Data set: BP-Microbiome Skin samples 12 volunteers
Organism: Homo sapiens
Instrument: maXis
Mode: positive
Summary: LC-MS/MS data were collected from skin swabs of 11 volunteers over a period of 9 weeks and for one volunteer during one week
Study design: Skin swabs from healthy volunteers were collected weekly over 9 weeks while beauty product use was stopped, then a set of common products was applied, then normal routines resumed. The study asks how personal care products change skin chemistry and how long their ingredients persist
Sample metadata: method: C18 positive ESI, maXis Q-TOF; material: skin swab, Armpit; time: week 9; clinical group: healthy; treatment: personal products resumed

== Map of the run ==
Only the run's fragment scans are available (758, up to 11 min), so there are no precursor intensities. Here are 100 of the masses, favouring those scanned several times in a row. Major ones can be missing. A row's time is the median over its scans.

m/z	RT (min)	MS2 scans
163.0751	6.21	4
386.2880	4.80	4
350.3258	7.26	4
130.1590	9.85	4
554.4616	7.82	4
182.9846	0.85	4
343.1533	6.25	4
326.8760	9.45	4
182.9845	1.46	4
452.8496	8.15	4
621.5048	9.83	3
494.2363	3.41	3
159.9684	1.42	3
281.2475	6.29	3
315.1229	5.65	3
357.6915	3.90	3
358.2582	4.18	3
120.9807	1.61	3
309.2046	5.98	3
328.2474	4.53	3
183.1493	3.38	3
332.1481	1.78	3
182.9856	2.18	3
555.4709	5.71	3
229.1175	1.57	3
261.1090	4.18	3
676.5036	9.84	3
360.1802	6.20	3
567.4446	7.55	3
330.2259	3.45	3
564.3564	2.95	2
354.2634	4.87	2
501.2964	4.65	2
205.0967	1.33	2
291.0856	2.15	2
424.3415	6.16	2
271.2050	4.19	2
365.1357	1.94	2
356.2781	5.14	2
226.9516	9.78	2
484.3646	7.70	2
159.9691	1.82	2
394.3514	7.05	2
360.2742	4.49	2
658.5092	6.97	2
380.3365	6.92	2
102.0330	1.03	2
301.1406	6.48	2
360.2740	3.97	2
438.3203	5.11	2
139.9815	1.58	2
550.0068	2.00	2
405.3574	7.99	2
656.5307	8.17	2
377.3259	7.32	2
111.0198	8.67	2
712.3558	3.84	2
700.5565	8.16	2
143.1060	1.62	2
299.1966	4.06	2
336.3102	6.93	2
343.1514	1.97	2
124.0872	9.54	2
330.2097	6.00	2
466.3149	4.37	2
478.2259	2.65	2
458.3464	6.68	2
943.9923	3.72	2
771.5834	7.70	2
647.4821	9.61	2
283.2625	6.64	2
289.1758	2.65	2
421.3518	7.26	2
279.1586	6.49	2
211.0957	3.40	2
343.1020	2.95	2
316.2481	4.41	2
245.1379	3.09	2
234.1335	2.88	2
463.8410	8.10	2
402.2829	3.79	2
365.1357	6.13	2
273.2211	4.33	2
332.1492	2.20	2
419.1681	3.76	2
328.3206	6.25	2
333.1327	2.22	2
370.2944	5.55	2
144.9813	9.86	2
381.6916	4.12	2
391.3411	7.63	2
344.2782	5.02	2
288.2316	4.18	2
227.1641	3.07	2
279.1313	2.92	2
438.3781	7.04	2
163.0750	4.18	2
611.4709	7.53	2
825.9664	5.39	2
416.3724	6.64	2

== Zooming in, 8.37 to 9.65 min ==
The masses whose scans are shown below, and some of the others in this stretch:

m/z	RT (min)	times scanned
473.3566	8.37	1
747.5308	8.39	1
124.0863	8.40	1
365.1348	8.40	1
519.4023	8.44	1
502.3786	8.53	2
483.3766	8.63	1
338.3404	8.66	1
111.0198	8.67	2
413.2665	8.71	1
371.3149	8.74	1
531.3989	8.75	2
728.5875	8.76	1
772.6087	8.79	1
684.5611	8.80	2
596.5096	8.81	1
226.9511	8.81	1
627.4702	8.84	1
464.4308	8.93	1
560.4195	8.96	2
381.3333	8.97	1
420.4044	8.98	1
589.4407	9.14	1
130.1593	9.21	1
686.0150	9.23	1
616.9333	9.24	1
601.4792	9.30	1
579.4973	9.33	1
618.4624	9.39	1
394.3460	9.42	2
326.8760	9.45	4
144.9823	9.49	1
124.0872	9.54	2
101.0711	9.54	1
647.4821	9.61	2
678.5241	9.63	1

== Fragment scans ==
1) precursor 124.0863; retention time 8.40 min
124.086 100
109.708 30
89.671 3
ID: Composition C6H10N3+; not identified further. A better scan would help confirm this.

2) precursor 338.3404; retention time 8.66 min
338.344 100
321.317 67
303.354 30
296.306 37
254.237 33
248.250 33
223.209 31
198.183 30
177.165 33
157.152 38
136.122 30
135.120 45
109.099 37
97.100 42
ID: Best ion formula, uncertain: C22H44NO+. Some main peaks are unassigned, so the spectrum may be mixed.

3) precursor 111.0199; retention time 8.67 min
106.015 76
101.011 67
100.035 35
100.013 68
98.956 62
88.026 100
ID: Best ion formula, uncertain: C2H8O3P+. A better scan would help confirm this. Some main peaks are unassigned, so the spectrum may be mixed.

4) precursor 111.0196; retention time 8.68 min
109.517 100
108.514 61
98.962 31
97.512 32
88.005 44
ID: Best ion formula, uncertain: C2H8O3P+. A better scan would help confirm this. Some main peaks are unassigned, so the spectrum may be mixed.

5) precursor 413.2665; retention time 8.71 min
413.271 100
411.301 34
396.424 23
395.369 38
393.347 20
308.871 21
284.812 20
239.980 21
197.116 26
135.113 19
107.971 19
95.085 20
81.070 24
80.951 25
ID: Small ions: 95.085 C7H11+, 81.070 C6H9+. No confident formula. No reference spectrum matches.

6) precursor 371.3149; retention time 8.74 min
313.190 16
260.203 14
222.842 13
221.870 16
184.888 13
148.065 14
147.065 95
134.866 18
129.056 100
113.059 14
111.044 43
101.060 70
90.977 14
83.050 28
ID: Likely Di(2-ethylhexyl) adipate, CCCCC(CC)COC(=O)CCCCC(=O)OCC(CC)CCCC (C22H42O4, [M+H]+). A better scan would help confirm this. (p = 0.81).
Candidates for C22H42O4 [M+H]+, with the chance of each: Di(2-ethylhexyl) adipate, CCCCC(CC)COC(=O)CCCCC(=O)OCC(CC)CCCC, p=0.81; other, p=0.19
Fragment ions: 83.050 C5H7O+; 101.060 C5H9O2+; 111.044 C6H7O2+; 113.059 C6H9O2+; 129.056 C6H9O3+; 147.065 C6H11O4+

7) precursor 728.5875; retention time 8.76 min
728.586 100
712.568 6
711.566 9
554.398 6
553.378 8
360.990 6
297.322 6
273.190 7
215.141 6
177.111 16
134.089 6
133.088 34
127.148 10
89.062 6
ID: Best ion formula, uncertain: C38H82NO11+.

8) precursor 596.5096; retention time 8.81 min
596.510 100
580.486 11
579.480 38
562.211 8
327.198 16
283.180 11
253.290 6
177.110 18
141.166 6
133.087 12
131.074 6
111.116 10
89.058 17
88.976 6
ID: Best ion formula, uncertain: C32H70NO8+.

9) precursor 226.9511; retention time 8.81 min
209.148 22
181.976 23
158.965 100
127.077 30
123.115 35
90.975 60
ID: Likely salt cluster ion. A better scan would help confirm this. (p = 0.77)

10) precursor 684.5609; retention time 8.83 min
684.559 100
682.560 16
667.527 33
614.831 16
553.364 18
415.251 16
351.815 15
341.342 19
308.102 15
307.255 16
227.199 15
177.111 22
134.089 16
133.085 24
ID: Best ion formula, uncertain: C36H78NO10+. A better scan would help confirm this. Some main peaks are unassigned, so the spectrum may be mixed.

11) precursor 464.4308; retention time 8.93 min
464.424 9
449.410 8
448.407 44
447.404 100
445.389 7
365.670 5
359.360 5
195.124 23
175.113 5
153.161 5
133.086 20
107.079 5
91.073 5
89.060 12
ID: Ion C26H58NO5+, likely [M+NH4]+ of C26H54O5; structure open. A better scan would help confirm this. (p = 0.70).
Candidates for C26H54O5 [M+NH4]+, with the chance of each: 2-[2-[2-(2-octadecoxyethoxy)ethoxy]ethoxy]ethanol, CCCCCCCCCCCCCCCCCCOCCOCCOCCOCCO, p=0.24; other, p=0.76
Fragment ions: 195.124 C8H19O5+; 447.404 C26H55O5+ (loss of NH3)

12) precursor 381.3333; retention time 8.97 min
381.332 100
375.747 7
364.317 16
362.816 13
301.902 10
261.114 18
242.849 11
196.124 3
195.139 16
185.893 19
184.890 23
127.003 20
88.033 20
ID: Composition C22H46NaO3+; not identified further. This ion alone may not settle the call. Some main peaks are unassigned, so the spectrum may be mixed.

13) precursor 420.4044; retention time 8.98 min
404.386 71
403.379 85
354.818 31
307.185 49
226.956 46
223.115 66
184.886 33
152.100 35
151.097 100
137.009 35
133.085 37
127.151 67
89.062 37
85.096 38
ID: Ion C24H54NO4+, likely [M+NH4]+ of C24H50O4; structure open. Some main peaks are unassigned, so the spectrum may be mixed.

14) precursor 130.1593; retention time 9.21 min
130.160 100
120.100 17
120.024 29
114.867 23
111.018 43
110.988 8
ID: Best ion formula, uncertain: C8H20N+.

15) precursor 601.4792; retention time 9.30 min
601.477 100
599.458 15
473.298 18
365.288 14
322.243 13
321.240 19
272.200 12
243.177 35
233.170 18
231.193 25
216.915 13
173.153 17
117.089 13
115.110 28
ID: Best ion formula, uncertain: C36H66NaO5+. This ion alone may not settle the call.

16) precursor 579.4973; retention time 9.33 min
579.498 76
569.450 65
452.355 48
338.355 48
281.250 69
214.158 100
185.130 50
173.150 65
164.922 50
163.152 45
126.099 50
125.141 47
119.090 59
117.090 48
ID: Best ion formula, uncertain: C36H67O5+. A better scan would help confirm this. Some main peaks are unassigned, so the spectrum may be mixed.

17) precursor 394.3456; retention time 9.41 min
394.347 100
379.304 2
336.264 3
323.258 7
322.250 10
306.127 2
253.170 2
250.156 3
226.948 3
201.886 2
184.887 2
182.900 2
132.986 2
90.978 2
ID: Composition C28H44N+; not identified further. A better scan would help confirm this.

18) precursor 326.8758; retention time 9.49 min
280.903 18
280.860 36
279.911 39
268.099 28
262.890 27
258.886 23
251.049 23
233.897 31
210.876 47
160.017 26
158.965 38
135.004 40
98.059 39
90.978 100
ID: Likely inorganic or metal-containing ion. A better scan would help confirm this. (p = 0.77)

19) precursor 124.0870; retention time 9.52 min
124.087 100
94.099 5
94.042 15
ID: Composition C6H10N3+; not identified further. A better scan would help confirm this.

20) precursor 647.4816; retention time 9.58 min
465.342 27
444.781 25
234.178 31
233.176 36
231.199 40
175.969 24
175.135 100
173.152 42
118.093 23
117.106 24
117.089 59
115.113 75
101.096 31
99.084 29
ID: Small ions: 115.113 C7H15O+. No confident formula. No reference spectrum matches.

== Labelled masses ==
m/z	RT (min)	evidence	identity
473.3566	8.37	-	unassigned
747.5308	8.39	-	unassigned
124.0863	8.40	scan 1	probably C6H10N3+
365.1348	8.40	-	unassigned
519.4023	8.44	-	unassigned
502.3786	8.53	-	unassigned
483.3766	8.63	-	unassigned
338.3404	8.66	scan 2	tentatively C22H44NO+ (the spectrum may be mixed)
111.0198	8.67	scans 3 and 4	tentatively C2H8O3P+ (the spectrum may be mixed)
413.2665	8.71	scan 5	unassigned
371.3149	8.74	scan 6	likely Di(2-ethylhexyl) adipate, C22H42O4 [M+H]+, usually a lab contaminant
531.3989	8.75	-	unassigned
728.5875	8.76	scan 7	tentatively C38H82NO11+
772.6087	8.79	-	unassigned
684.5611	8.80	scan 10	tentatively C36H78NO10+ (the spectrum may be mixed)
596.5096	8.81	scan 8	tentatively C32H70NO8+
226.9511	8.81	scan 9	probably a salt cluster ion
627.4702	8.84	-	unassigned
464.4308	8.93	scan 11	probably C26H54O5 [M+NH4]+
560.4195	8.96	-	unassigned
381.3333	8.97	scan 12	probably C22H46NaO3+ (the spectrum may be mixed)
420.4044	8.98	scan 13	probably C24H50O4 [M+NH4]+ (the spectrum may be mixed)
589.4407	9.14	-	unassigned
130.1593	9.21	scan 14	tentatively C8H20N+
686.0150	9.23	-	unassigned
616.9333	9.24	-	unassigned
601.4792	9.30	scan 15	tentatively C36H66NaO5+
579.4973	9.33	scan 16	tentatively C36H67O5+ (the spectrum may be mixed)
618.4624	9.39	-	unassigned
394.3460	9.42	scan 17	probably C28H44N+
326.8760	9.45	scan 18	probably an inorganic or metal-containing ion
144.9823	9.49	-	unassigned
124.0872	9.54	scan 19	probably C6H10N3+
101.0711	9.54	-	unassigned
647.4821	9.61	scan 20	unassigned
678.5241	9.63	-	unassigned